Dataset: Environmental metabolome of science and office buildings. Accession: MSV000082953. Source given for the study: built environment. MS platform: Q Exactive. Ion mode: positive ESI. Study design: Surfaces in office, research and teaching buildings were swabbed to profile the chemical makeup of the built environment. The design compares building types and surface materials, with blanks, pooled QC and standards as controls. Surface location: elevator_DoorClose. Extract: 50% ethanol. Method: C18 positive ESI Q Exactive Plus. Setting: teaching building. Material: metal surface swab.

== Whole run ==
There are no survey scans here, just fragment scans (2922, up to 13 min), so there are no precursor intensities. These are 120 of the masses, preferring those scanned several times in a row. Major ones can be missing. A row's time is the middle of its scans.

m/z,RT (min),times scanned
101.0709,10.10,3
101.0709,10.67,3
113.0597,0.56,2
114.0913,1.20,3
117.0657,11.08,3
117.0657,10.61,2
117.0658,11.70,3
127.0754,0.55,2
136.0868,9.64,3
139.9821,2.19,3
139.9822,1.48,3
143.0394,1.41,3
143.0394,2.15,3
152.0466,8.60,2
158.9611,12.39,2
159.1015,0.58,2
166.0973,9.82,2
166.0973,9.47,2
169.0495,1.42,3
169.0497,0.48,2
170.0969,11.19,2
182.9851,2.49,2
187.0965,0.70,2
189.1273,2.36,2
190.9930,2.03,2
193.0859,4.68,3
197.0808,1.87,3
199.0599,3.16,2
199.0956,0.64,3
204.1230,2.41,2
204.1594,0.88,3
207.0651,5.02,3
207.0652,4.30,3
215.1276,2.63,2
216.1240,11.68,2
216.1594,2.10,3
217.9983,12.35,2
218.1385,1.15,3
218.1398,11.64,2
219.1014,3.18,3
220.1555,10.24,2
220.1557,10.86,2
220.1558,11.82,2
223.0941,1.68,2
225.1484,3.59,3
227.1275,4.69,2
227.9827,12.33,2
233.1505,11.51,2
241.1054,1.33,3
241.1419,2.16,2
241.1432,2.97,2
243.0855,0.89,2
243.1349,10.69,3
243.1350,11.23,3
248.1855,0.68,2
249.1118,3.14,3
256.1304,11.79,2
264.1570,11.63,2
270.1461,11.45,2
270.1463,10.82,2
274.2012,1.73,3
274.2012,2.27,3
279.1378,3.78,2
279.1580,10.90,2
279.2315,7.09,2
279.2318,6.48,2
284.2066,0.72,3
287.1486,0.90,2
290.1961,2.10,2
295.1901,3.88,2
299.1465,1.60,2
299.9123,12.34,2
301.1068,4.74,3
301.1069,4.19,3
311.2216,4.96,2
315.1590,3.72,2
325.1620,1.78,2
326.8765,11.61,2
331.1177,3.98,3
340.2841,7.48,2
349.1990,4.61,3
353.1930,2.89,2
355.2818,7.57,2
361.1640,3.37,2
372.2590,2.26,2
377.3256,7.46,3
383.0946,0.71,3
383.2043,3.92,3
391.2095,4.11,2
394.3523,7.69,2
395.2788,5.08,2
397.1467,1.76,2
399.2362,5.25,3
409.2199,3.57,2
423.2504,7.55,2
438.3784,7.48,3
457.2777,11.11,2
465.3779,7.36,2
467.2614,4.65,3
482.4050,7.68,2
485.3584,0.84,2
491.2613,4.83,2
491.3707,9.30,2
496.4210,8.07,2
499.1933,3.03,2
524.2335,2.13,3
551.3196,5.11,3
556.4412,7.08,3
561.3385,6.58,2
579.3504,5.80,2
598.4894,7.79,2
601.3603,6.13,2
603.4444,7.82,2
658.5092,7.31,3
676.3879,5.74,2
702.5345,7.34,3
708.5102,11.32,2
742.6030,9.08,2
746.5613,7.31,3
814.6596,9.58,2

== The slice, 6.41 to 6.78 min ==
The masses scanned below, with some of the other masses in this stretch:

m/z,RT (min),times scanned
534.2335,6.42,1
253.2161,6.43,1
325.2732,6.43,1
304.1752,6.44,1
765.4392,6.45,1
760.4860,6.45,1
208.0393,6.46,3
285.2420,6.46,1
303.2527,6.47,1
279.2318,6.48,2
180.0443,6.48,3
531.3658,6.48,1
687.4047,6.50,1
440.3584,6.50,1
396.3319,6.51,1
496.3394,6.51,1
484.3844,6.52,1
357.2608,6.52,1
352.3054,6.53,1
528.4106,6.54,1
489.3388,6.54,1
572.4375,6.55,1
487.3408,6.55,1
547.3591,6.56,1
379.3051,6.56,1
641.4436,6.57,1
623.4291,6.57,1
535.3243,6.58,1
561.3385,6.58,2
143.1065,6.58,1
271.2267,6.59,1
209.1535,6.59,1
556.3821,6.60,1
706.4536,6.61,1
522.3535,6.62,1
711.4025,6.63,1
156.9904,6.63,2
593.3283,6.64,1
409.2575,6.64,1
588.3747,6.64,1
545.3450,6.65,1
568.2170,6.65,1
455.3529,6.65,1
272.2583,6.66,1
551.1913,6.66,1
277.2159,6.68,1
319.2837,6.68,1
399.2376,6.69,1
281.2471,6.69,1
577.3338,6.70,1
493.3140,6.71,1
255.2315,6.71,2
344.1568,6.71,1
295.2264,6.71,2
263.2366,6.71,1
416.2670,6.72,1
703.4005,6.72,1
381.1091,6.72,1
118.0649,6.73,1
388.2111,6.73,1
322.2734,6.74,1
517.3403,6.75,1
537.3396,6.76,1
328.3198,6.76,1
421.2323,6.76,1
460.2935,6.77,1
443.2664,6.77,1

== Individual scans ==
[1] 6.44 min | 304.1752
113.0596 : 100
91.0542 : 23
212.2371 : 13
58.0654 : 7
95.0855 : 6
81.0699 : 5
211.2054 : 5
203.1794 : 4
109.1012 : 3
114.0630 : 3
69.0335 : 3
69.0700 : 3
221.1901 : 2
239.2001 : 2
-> [M+NH4]+ of C14H22O6; a weak lead is C=C(C)C(=O)OCCOCCOCCOC(=O)C(=C)C or something close to it. Estimated probability 0.52. Class: Carboxylic acids and derivatives.
Peak assignments: 81.0699 C6H9+ | 91.0542 C7H7+ | 95.0855 C7H11+ | 113.0596 C6H9O2+
Ranked candidates for C14H22O6 [M+NH4]+: C=C(C)C(=O)OCCOCCOCCOC(=O)C(=C)C, p=0.46 | other, p=0.54

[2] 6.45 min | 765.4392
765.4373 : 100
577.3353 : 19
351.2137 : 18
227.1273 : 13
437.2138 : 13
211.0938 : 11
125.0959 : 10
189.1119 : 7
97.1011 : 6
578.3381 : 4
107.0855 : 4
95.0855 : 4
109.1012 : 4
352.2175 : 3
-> C39H66NaO13+; most likely C39H66O13 as [M+Na]+. No structure assigned. Estimated probability 0.81.
Peak assignments: 95.0855 C7H11+ | 97.1011 C7H13+ | 107.0855 C8H11+ | 109.1012 C8H13+ | 125.0959 C8H13O+ | 189.1119 C9H17O4+ | 211.0938 C9H16NaO4+ | 227.1273 C12H19O4+ | 351.2137 C18H32NaO5+ | 437.2138 C21H34NaO8+ | 765.4373 C39H66NaO13+ precursor

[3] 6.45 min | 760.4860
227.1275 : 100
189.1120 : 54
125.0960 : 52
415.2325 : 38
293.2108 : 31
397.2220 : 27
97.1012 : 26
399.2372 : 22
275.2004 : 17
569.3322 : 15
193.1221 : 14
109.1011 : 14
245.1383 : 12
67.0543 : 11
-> Elutes with scan 2, and together they fit one molecule, C39H66O13, as [M+Na]+ there and [M+NH4]+ here. So this ion is probably C39H70NO13+.
Peak assignments: 67.0543 C5H7+ | 97.1012 C7H13+ | 109.1011 C8H13+ | 125.0960 C8H13O+ | 189.1120 C9H17O4+ | 193.1221 C12H17O2+ | 227.1275 C12H19O4+ | 245.1383 C12H21O5+ | 275.2004 C18H27O2+ | 293.2108 C18H29O3+ | 397.2220 C21H33O7+ | 399.2372 C21H35O7+ | 415.2325 C21H35O8+ | 569.3322 C30H49O10+

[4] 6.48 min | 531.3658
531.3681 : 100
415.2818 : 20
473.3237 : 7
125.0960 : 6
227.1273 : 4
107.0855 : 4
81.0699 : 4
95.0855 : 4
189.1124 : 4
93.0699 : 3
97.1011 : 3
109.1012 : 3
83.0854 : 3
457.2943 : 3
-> C30H52NaO6+; most likely C30H52O6 as [M+Na]+. No structure assigned. Estimated probability 0.88.
Peak assignments: 81.0699 C6H9+ | 83.0854 C6H11+ | 93.0699 C7H9+ | 95.0855 C7H11+ | 97.1011 C7H13+ | 107.0855 C8H11+ | 109.1012 C8H13+ | 125.0960 C8H13O+ | 189.1124 C9H17O4+ | 227.1273 C12H19O4+ | 415.2818 C24H40NaO4+ | 473.3237 C27H46NaO5+ (loss of C3H6O) | 531.3681 C30H52NaO6+ precursor

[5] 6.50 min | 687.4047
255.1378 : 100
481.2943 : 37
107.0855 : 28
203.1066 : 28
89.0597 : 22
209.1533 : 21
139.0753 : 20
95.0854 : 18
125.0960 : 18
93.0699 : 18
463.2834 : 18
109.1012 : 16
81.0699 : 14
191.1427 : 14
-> Small ions: 139.0753 C8H11O2+, 125.0960 C8H13O+, 109.1012 C8H13+, 107.0855 C8H11+, 95.0854 C7H11+, 93.0699 C7H9+, 89.0597 C4H9O2+, 81.0699 C6H9+. Commonly read as 89.0597 (polyethylene glycol unit), though other structures fit.

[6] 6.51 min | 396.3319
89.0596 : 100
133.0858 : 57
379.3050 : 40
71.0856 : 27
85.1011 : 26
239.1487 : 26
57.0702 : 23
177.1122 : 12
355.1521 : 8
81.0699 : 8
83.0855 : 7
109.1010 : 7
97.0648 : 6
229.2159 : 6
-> [M+NH4]+ of C20H42O6; a weak lead is 2-[2-[2-[2-(2-decoxyethoxy)ethoxy]ethoxy]ethoxy]ethanol, CCCCCCCCCCOCCOCCOCCOCCOCCO or something close to it. Estimated probability 0.51. Class: Organooxygen compounds.
Peak assignments: 57.0702 C4H9+ | 71.0856 C5H11+ | 81.0699 C6H9+ | 83.0855 C6H11+ | 85.1011 C6H13+ | 89.0596 C4H9O2+ | 97.0648 C6H9O+ | 109.1010 C8H13+ | 133.0858 C6H13O3+ | 177.1122 C8H17O4+ | 239.1487 C10H23O6+ | 379.3050 C20H43O6+ (loss of NH3)

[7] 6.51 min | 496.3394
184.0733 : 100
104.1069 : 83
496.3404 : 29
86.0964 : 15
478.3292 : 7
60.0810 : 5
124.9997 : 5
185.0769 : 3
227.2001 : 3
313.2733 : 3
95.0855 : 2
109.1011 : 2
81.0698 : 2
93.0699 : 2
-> Fragments are those of a lysophosphatidylcholine. Mass fits LPC 16:0, C24H50NO7P, as [M+H]+.
Peak assignments: 60.0810 C3H10N+ | 86.0964 C5H12N+ | 104.1069 C5H14NO+ | 124.9997 C2H6O4P+ | 184.0733 C5H15NO4P+ | 478.3292 C24H49NO6P+ (loss of H2O) | 496.3404 C24H51NO7P+ precursor

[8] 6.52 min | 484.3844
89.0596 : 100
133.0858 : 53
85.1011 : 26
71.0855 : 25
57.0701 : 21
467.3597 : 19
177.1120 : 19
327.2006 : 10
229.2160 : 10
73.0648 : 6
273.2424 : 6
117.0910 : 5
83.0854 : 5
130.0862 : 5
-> [M+NH4]+ of C24H50O8; a weak lead is CCCCCCCCCCOCCOCCOCCOCCOCCOCCOCCO or something close to it. Estimated probability 0.67. Class: Organooxygen compounds.
Peak assignments: 57.0701 C4H9+ | 71.0855 C5H11+ | 73.0648 C4H9O+ | 83.0854 C6H11+ | 85.1011 C6H13+ | 89.0596 C4H9O2+ | 117.0910 C6H13O2+ | 133.0858 C6H13O3+ | 177.1120 C8H17O4+ | 229.2160 C14H29O2+ | 327.2006 C14H31O8+

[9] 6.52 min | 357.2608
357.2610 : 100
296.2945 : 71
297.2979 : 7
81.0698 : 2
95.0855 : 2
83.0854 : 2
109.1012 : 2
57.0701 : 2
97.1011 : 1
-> Best ion formula, uncertain: C18H38NaO5+.

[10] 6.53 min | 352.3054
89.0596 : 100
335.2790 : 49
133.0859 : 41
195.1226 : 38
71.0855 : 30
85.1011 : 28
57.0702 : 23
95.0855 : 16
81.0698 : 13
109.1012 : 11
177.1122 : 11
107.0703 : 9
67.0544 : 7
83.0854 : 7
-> C18H42NO5+; most likely C18H38O5 as [M+NH4]+. No structure assigned. Estimated probability 0.93. Class: Organooxygen compounds.
Peak assignments: 57.0702 C4H9+ | 67.0544 C5H7+ | 71.0855 C5H11+ | 81.0698 C6H9+ | 83.0854 C6H11+ | 85.1011 C6H13+ | 95.0855 C7H11+ | 107.0703 C4H11O3+ | 109.1012 C8H13+ | 195.1226 C8H19O5+ | 335.2790 C18H39O5+ (loss of NH3)
Ranked candidates for C18H38O5 [M+NH4]+: 2-[2-[2-(2-decoxyethoxy)ethoxy]ethoxy]ethanol, CCCCCCCCCCOCCOCCOCCOCCO, p=0.37 | 2-[2-[2-[2-(8-methylnonoxy)ethoxy]ethoxy]ethoxy]ethanol, CC(C)CCCCCCCOCCOCCOCCOCCO, p=0.05 | other, p=0.58

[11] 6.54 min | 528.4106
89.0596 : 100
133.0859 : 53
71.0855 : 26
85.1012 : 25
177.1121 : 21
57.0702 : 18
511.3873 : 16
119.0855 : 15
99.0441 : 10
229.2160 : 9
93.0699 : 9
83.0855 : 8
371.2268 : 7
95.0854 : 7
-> [M+NH4]+ of C26H54O9; a weak lead is CCCCCCCCCCOCCOCCOCCOCCOCCOCCOCCOCCO or something close to it. Estimated probability 0.69. Class: Organooxygen compounds.
Peak assignments: 57.0702 C4H9+ | 71.0855 C5H11+ | 83.0855 C6H11+ | 85.1012 C6H13+ | 89.0596 C4H9O2+ | 93.0699 C7H9+ | 95.0854 C7H11+ | 99.0441 C5H7O2+ | 119.0855 C9H11+ | 133.0859 C6H13O3+ | 177.1121 C8H17O4+ | 229.2160 C14H29O2+ | 371.2268 C16H35O9+

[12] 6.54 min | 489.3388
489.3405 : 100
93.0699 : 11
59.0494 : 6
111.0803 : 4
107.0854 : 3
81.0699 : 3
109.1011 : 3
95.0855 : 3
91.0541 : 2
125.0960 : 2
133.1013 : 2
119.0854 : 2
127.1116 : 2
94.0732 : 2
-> Comes out with scan 8, and together they fit one molecule, C24H50O8, as [M+NH4]+ there and [M+Na]+ here. [M+Na]+ of C24H50O8; a weak lead is CCCCCCCCCCOCCOCCOCCOCCOCCOCCOCCO or something close to it. Estimated probability 0.61. Class: Organooxygen compounds. This ion alone may not settle the call.
Peak assignments: 59.0494 C3H7O+ | 81.0699 C6H9+ | 91.0541 C7H7+ | 93.0699 C7H9+ | 95.0855 C7H11+ | 107.0854 C8H11+ | 109.1011 C8H13+ | 111.0803 C7H11O+ | 119.0854 C9H11+ | 125.0960 C8H13O+ | 127.1116 C8H15O+ | 133.1013 C10H13+ | 489.3405 C24H50NaO8+ precursor

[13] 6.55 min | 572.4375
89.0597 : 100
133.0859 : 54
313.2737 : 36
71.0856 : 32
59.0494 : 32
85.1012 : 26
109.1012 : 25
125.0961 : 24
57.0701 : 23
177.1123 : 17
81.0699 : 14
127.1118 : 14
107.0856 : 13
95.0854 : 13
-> C28H62NO10+; most likely C28H58O10 as [M+NH4]+. No structure assigned. Estimated probability 0.75. Class: Organooxygen compounds.
Peak assignments: 57.0701 C4H9+ | 59.0494 C3H7O+ | 71.0856 C5H11+ | 81.0699 C6H9+ | 85.1012 C6H13+ | 89.0597 C4H9O2+ | 95.0854 C7H11+ | 107.0856 C8H11+ | 109.1012 C8H13+ | 125.0961 C8H13O+ | 127.1118 C8H15O+ | 133.0859 C6H13O3+ | 177.1123 C8H17O4+ | 313.2737 C19H37O3+
Ranked candidates for C28H58O10 [M+NH4]+: CCCCCCCCCCOCCOCCOCCOCCOCCOCCOCCOCCOCCO, p=0.38 | other, p=0.62

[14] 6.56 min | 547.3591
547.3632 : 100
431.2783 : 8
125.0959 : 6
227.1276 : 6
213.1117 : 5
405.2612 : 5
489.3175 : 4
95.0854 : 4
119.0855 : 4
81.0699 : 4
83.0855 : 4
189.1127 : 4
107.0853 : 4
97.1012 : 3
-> Best ion formula, uncertain: C30H52NaO7+. A better scan would help confirm this. Estimated probability 0.76.
Peak assignments: 81.0699 C6H9+ | 83.0855 C6H11+ | 95.0854 C7H11+ | 97.1012 C7H13+ | 107.0853 C8H11+ | 119.0855 C9H11+ | 125.0959 C8H13O+ | 189.1127 C9H17O4+ | 213.1117 C11H17O4+ | 227.1276 C12H19O4+ | 405.2612 C22H38NaO5+ | 489.3175 C27H46NaO6+ (loss of C3H6O) | 547.3632 C30H52NaO7+ precursor

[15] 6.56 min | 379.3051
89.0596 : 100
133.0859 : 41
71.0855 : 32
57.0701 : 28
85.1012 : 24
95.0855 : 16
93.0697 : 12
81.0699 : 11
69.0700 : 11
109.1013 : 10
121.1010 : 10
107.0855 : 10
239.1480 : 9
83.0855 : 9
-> Elutes with scan 6, and the two masses fit one molecule, C20H42O6, as [M+NH4]+ there and [M+H]+ here. The ion is then C20H43O6+.
Peak assignments: 57.0701 C4H9+ | 69.0700 C5H9+ | 71.0855 C5H11+ | 81.0699 C6H9+ | 83.0855 C6H11+ | 85.1012 C6H13+ | 89.0596 C4H9O2+ | 93.0697 C7H9+ | 95.0855 C7H11+ | 107.0855 C8H11+ | 109.1013 C8H13+ | 121.1010 C9H13+ | 133.0859 C6H13O3+ | 239.1480 C10H23O6+
Ranked candidates for C20H42O6 [M+H]+: CCCCCCCCOCC(C)OCC(C)OCCOCCOCCO (in silico), p=0.07 | CCCCC(CC)COCC(C)OCC(C)OCCOCCOCCO (in silico), p=0.04 | other, p=0.89

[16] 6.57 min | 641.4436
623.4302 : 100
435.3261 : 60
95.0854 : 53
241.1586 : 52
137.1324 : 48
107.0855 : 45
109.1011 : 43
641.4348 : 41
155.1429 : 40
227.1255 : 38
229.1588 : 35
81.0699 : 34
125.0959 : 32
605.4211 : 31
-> Best ion formula, uncertain: C39H61O7+. This ion alone may not settle the call. Estimated probability 0.59.
Peak assignments: 81.0699 C6H9+ | 95.0854 C7H11+ | 107.0855 C8H11+ | 109.1011 C8H13+ | 125.0959 C8H13O+ | 137.1324 C10H17+ | 155.1429 C10H19O+ | 229.1588 C16H21O+ | 241.1586 C17H21O+ | 435.3261 C30H43O2+ | 605.4211 C39H57O5+ (loss of 2 H2O) | 623.4302 C39H59O6+ (loss of H2O) | 641.4348 C39H61O7+ precursor

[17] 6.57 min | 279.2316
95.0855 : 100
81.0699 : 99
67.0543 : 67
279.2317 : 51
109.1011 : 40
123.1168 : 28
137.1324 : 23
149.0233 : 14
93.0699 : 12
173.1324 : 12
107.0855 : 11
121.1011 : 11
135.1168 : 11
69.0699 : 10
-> Ion formula C18H31O2+; adduct and structure open. Estimated probability 1.00. Class: Fatty Acyls.
Peak assignments: 67.0543 C5H7+ | 69.0699 C5H9+ | 81.0699 C6H9+ | 93.0699 C7H9+ | 95.0855 C7H11+ | 107.0855 C8H11+ | 109.1011 C8H13+ | 121.1011 C9H13+ | 123.1168 C9H15+ | 135.1168 C10H15+ | 137.1324 C10H17+ | 279.2317 C18H31O2+ precursor

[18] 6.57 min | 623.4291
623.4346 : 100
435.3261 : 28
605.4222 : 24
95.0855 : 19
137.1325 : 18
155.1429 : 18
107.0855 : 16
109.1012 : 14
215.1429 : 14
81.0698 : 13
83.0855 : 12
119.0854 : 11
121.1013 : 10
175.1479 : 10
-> Small ions: 155.1429 C10H19O+, 137.1325 C10H17+, 121.1013 C9H13+, 119.0854 C9H11+, 109.1012 C8H13+, 107.0855 C8H11+, 95.0855 C7H11+, 83.0855 C6H11+, 81.0698 C6H9+.

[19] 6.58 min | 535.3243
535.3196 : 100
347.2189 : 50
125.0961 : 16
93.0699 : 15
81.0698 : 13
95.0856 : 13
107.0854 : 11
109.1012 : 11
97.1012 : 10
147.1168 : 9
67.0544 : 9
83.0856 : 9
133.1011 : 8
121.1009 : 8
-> Tentative formulas, best first: C32H41F2N4O+ 0.58; C28H48NaO8+ 0.24. Top candidate: [M+H]+ of C32H40F2N4O. Assuming C32H41F2N4O+: peaks explained: 347.2189 C22H29F2O+, 147.1168 C11H15+, 133.1011 C10H13+, 125.0961 C8H13O+, 121.1009 C9H13+, 109.1012 C8H13+, 107.0854 C8H11+, 97.1012 C7H13+, 95.0856 C7H11+, 93.0699 C7H9+, 83.0856 C6H11+, 81.0698 C6H9+, 67.0544 C5H7+.

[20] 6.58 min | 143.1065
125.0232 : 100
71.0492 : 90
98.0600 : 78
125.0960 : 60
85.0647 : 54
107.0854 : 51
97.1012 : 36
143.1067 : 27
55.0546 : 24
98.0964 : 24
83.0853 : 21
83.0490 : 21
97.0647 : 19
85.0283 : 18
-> Losses from the precursor: H2O to 125.0960, 2 H2O to 107.0854, CH2O2 to 97.1012, C2H4O2 to 83.0853. Small ions: 125.0960 C8H13O+, 98.0964 C6H12N+, 98.0600 C5H8NO+, 97.1012 C7H13+, 97.0647 C6H9O+, 85.0647 C5H9O+, 85.0283 C4H5O2+, 83.0853 C6H11+, 83.0490 C5H7O+, 71.0492 C4H7O+, 55.0546 C4H7+.

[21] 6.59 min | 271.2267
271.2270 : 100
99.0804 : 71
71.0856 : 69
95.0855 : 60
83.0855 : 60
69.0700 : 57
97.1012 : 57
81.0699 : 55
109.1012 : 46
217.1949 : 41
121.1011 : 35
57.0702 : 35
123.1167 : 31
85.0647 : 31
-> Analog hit: 8-hydroxy-8-(3-octyloxiran-2-yl)octanoic acid | CCCCCCCCC1OC1C(O)CCCCCCC(=O)O | [M+H-H2O]+ | delta -26.0157 | -C2H2. 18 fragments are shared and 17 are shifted. That gives C16H31O3+. The scaffold is a hypothesis.
Peak assignments: 57.0702 C4H9+ | 69.0700 C5H9+ | 71.0856 C5H11+ | 81.0699 C6H9+ | 83.0855 C6H11+ | 85.0647 C5H9O+ | 95.0855 C7H11+ | 97.1012 C7H13+ | 99.0804 C6H11O+ | 109.1012 C8H13+ | 121.1011 C9H13+ | 123.1167 C9H15+ | 217.1949 C16H25+ (loss of 3 H2O) | 271.2270 C16H31O3+ precursor

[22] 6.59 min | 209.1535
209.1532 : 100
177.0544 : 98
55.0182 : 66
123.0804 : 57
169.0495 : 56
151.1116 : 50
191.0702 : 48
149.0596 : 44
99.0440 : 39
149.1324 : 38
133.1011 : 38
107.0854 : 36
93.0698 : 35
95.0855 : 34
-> C13H21O2+; most likely C13H20O2 as [M+H]+. No structure assigned. Estimated probability 0.86.
Peak assignments: 55.0182 C3H3O+ | 93.0698 C7H9+ | 95.0855 C7H11+ | 99.0440 C5H7O2+ | 107.0854 C8H11+ | 123.0804 C8H11O+ (loss of C5H10O) | 133.1011 C10H13+ (loss of C3H8O2) | 149.1324 C11H17+ (loss of C2H4O2) | 151.1116 C10H15O+ (loss of C3H6O) | 209.1532 C13H21O2+ precursor

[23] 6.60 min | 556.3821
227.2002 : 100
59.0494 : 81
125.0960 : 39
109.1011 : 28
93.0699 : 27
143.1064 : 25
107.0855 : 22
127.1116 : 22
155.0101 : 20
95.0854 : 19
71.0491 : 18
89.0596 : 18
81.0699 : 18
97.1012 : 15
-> Tentative formulas, best first: C30H54NO8+ 0.15. Small ions: 143.1064 C8H15O2+, 127.1116 C8H15O+, 125.0960 C8H13O+, 109.1011 C8H13+, 107.0855 C8H11+, 97.1012 C7H13+, 95.0854 C7H11+, 93.0699 C7H9+, 89.0596 C4H9O2+, 81.0699 C6H9+, 71.0491 C4H7O+, 59.0494 C3H7O+. Commonly read as 89.0596 (polyethylene glycol unit), though other structures fit.

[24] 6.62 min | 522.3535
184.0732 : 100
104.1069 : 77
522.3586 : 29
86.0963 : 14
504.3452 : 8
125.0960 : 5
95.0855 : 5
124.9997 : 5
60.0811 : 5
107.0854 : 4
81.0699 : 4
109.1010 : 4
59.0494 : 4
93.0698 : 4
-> LPC 18:1, C26H52NO7P, [M+H]+; lysophosphatidylcholine by its class-specific fragments.
Peak assignments: 60.0811 C3H10N+ | 81.0699 C6H9+ | 86.0963 C5H12N+ | 95.0855 C7H11+ | 104.1069 C5H14NO+ | 107.0854 C8H11+ | 124.9997 C2H6O4P+ | 125.0960 C8H13O+ | 184.0732 C5H15NO4P+ | 504.3452 C26H51NO6P+ (loss of H2O) | 522.3586 C26H53NO7P+ precursor

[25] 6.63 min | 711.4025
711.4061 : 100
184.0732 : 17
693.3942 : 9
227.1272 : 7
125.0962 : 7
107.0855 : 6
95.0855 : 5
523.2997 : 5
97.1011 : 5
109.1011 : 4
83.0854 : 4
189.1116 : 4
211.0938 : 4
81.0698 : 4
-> Tentative formulas, best first: C48H55O5+ 0.72. Top candidate: [M+H]+ of C48H54O5. Assuming C48H55O5+: fragments: 693.3942 C48H53O4+, 523.2997 C39H39O+, 227.1272 C12H19O4+, 189.1116 C9H17O4+, 125.0962 C8H13O+, 109.1011 C8H13+, 107.0855 C8H11+, 97.1011 C7H13+, 95.0855 C7H11+, 83.0854 C6H11+, 81.0698 C6H9+.

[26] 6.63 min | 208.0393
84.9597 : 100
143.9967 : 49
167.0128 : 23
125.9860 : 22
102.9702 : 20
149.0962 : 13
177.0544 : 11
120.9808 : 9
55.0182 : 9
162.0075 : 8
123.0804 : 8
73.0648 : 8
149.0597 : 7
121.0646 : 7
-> Likely calcium adduct ion: CaC7H10N3O2+. A better scan would help confirm this. Estimated probability 0.79.

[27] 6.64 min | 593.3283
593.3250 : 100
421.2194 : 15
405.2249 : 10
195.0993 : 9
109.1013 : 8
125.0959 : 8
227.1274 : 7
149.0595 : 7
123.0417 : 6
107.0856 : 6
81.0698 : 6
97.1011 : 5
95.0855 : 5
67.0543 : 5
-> Small ions: 125.0959 C8H13O+, 109.1013 C8H13+, 107.0856 C8H11+, 97.1011 C7H13+, 95.0855 C7H11+, 81.0698 C6H9+, 67.0543 C5H7+.

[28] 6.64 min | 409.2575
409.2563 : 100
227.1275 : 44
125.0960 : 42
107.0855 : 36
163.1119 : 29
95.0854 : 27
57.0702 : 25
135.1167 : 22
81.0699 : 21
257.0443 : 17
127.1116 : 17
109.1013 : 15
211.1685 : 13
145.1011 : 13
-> Tentative formulas, best first: C23H37O6+ 0.72. Assuming C23H37O6+: fragments: 227.1275 C12H19O4+, 211.1685 C13H23O2+, 163.1119 C11H15O+, 145.1011 C11H13+, 135.1167 C10H15+, 127.1116 C8H15O+, 125.0960 C8H13O+, 109.1013 C8H13+, 107.0855 C8H11+, 95.0854 C7H11+, 81.0699 C6H9+, 57.0702 C4H9+.

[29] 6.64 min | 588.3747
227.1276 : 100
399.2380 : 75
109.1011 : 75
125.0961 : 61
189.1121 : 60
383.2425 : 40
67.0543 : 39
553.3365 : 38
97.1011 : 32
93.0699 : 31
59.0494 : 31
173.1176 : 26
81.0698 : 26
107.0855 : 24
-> Best ion formula, uncertain: C30H54NO10+.
Peak assignments: 59.0494 C3H7O+ | 67.0543 C5H7+ | 81.0698 C6H9+ | 93.0699 C7H9+ | 97.1011 C7H13+ | 107.0855 C8H11+ | 109.1011 C8H13+ | 125.0961 C8H13O+ | 173.1176 C9H17O3+ | 189.1121 C9H17O4+ | 227.1276 C12H19O4+ | 383.2425 C21H35O6+ | 399.2380 C21H35O7+ | 553.3365 C30H49O9+ (loss of H2O + NH3)

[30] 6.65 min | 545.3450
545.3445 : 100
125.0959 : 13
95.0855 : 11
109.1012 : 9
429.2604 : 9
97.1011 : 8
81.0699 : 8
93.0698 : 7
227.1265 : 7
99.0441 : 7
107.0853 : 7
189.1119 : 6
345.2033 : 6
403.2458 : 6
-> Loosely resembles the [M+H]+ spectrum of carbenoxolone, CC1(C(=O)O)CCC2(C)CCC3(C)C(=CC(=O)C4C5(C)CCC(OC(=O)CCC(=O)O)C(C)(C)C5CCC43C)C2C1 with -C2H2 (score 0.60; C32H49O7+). Tentative formulas, best first: C30H50NaO7+ 0.22. Small ions: 125.0959 C8H13O+, 109.1012 C8H13+, 107.0853 C8H11+, 99.0441 C5H7O2+, 97.1011 C7H13+, 95.0855 C7H11+, 93.0698 C7H9+, 81.0699 C6H9+.

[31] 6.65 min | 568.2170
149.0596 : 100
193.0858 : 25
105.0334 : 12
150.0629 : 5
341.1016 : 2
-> C30H34NO10+; most likely C30H30O10 as [M+NH4]+. No structure assigned. Estimated probability 0.99.
Peak assignments: 105.0334 C7H5O+ | 149.0596 C9H9O2+ | 193.0858 C11H13O3+
Ranked candidates for C30H30O10 [M+NH4]+: O=C(OCCOCCOC(=O)c1ccccc1C(=O)OCCOCCOC(=O)c1ccccc1)c1ccccc1 (in silico), p=0.19 | other, p=0.81

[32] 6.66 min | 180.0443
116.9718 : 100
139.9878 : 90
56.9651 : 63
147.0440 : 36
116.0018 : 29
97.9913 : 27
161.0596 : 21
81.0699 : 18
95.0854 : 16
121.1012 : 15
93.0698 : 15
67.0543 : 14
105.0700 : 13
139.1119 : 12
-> Small ions: 105.0700 C8H9+, 67.0543 C5H7+.

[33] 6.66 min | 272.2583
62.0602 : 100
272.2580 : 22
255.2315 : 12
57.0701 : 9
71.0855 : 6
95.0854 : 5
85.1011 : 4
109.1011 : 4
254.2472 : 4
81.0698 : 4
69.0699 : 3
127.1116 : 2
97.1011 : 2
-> [M+H]+, C16H33NO2, C(CCCCCC)CCCCCCC(=O)NCCO, Myristoyl Ethanolamide [level 2] Lipid shorthand: NAE 14:0. Chain, branch and double-bond positions are not determined. Compound class: Organic nitrogen compounds > Organonitrogen compounds.
Peak assignments: 57.0701 C4H9+ | 62.0602 C2H8NO+ | 69.0699 C5H9+ | 71.0855 C5H11+ | 81.0698 C6H9+ | 85.1011 C6H13+ | 95.0854 C7H11+ | 254.2472 C16H32NO+ (loss of H2O) | 272.2580 C16H34NO2+ precursor

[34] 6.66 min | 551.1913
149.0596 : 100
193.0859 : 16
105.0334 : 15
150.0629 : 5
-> Comes out with scan 31, and the two masses fit one molecule, C30H30O10, as [M+NH4]+ there and [M+H]+ here. The ion is then C30H31O10+.
Peak assignments: 105.0334 C7H5O+ | 149.0596 C9H9O2+ | 193.0859 C11H13O3+

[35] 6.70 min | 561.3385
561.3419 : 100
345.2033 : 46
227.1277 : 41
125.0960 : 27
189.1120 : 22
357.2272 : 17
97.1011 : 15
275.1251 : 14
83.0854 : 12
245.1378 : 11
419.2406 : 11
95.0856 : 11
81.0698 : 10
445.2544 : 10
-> Tentative formulas, best first: C30H50NaO8+ 0.13. Small ions: 125.0960 C8H13O+, 97.1011 C7H13+, 95.0856 C7H11+, 83.0854 C6H11+, 81.0698 C6H9+.

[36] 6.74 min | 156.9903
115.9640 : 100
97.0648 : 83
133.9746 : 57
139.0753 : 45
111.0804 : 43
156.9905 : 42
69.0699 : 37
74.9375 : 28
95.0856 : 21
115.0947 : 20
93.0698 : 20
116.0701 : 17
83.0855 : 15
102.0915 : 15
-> Reads as inorganic or metal-containing ion. A better scan would help confirm this. Estimated probability 0.73.

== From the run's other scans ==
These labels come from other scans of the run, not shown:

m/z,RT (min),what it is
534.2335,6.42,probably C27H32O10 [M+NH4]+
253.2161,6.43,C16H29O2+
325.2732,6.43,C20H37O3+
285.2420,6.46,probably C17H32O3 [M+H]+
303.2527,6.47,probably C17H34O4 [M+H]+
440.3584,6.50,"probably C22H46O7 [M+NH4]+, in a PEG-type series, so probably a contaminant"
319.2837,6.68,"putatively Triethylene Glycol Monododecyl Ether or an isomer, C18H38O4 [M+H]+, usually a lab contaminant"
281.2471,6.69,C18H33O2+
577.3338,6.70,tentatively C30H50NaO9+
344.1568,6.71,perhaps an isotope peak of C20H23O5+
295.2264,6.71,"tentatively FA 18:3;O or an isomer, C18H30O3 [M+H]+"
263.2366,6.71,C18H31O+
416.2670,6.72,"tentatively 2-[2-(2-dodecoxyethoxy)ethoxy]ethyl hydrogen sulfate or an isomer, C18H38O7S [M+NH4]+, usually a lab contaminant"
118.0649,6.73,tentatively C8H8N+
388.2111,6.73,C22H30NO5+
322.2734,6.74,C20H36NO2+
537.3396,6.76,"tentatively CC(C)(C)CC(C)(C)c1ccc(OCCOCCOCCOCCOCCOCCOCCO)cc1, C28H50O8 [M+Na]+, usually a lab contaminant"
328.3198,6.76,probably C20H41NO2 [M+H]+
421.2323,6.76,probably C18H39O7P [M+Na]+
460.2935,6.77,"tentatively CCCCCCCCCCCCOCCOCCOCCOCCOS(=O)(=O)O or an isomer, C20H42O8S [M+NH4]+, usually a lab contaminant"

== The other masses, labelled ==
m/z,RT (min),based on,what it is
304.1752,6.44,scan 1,"tentatively C=C(C)C(=O)OCCOCCOCCOC(=O)C(=C)C or an isomer, C14H22O6 [M+NH4]+, usually a lab contaminant"
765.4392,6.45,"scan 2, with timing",probably [M+Na]+ of the molecule that gives 760.4860 (C39H66O13)
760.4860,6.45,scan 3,probably C39H66O13 [M+NH4]+
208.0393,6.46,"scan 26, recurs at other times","probably a calcium adduct ion (perhaps background, or a peak's tail)"
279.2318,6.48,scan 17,C18H31O2+
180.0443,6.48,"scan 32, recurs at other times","unlabelled (perhaps background, or a peak's tail)"
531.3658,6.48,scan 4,probably C30H52O6 [M+Na]+
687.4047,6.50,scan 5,unlabelled
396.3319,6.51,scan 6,"tentatively 2-[2-[2-[2-(2-decoxyethoxy)ethoxy]ethoxy]ethoxy]ethanol or an isomer, C20H42O6 [M+NH4]+, usually a lab contaminant"
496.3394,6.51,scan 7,"LPC 16:0, C24H50NO7P [M+H]+"
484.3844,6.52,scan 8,"tentatively CCCCCCCCCCOCCOCCOCCOCCOCCOCCOCCO or an isomer, C24H50O8 [M+NH4]+, usually a lab contaminant"
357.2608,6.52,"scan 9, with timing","probably [M+Na]+ of the molecule that gives 352.3054 (C18H38O5), in a PEG-type series, so probably a contaminant"
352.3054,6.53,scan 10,"probably C18H38O5 [M+NH4]+, in a PEG-type series, so probably a contaminant"
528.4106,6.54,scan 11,"tentatively CCCCCCCCCCOCCOCCOCCOCCOCCOCCOCCOCCO or an isomer, C26H54O9 [M+NH4]+, usually a lab contaminant"
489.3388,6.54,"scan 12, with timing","probably [M+Na]+ of the molecule that gives 484.3844 (tentatively CCCCCCCCCCOCCOCCOCCOCCOCCOCCOCCO or an isomer), usually a lab contaminant"
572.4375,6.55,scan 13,"probably C28H58O10 [M+NH4]+, in a PEG-type series, so probably a contaminant"
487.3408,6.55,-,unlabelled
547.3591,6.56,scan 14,tentatively C30H52NaO7+
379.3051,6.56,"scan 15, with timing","probably [M+H]+ of the molecule that gives 396.3319 (C20H42O6), usually a lab contaminant"
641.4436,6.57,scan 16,tentatively C39H61O7+
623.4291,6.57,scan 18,unlabelled
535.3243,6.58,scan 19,unlabelled
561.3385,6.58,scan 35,unlabelled
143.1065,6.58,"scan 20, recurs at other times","unlabelled (perhaps background, or a peak's tail)"
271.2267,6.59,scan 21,C16H31O3+
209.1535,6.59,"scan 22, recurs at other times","probably C13H20O2 [M+H]+ (perhaps background, or a peak's tail)"
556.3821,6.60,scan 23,unlabelled
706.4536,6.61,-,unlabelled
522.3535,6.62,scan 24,"LPC 18:1, C26H52NO7P [M+H]+"
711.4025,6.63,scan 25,unlabelled
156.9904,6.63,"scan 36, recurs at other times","probably an inorganic or metal-containing ion (perhaps background, or a peak's tail)"
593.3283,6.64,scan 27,unlabelled
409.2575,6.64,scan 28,unlabelled
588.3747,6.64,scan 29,tentatively C30H54NO10+
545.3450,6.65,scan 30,unlabelled
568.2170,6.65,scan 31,probably C30H30O10 [M+NH4]+
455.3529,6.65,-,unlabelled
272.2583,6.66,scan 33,"putatively Myristoyl Ethanolamide or an isomer, C16H33NO2 [M+H]+"
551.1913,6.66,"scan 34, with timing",probably [M+H]+ of the molecule that gives 568.2170 (C30H30O10)
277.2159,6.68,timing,probably [M+H-H2O]+ of the molecule that gives 295.2264 (tentatively FA 18:3;O or an isomer)
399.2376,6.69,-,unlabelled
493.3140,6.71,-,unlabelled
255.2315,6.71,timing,probably [M+H-NH3]+ of the molecule that gives 272.2583 (putatively Myristoyl Ethanolamide or an isomer)
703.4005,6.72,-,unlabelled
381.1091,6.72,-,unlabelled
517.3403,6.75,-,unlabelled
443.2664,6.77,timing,"probably [M+H]+ of the molecule that gives 460.2935 (tentatively CCCCCCCCCCCCOCCOCCOCCOCCOS(=O)(=O)O or an isomer), usually a lab contaminant"

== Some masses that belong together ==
- At 6.45 min, 2 masses probably come from one molecule, C39H66O13: 760.4860 [M+NH4]+ and 765.4392 [M+Na]+.
- At 6.51 min, 2 masses probably come from one molecule, tentatively 2-[2-[2-[2-(2-decoxyethoxy)ethoxy]ethoxy]ethoxy]ethanol or an isomer (C20H42O6), usually a lab contaminant: 396.3319 [M+NH4]+ and 379.3051 [M+H]+.
- At 6.52 min, 2 masses probably come from one molecule, tentatively CCCCCCCCCCOCCOCCOCCOCCOCCOCCOCCO or an isomer (C24H50O8), usually a lab contaminant: 484.3844 [M+NH4]+ and 489.3388 [M+Na]+.
- At 6.53 min, 2 masses probably come from one molecule, C18H38O5, in a PEG-type series, so probably a contaminant: 352.3054 [M+NH4]+ and 357.2608 [M+Na]+.
- At 6.65 min, 2 masses probably come from one molecule, C30H30O10: 568.2170 [M+NH4]+ and 551.1913 [M+H]+.
- At 6.66 min, 2 masses probably come from one molecule, putatively Myristoyl Ethanolamide or an isomer (C16H33NO2): 272.2583 [M+H]+ and 255.2315 [M+H-NH3]+.
- At 6.71 min, 2 masses probably come from one molecule, tentatively FA 18:3;O or an isomer (C18H30O3): 295.2264 [M+H]+ and 277.2159 [M+H-H2O]+.
- At 6.77 min, 2 masses probably come from one molecule, tentatively CCCCCCCCCCCCOCCOCCOCCOCCOS(=O)(=O)O or an isomer (C20H42O8S), usually a lab contaminant: 460.2935 [M+NH4]+ and 443.2664 [M+H]+.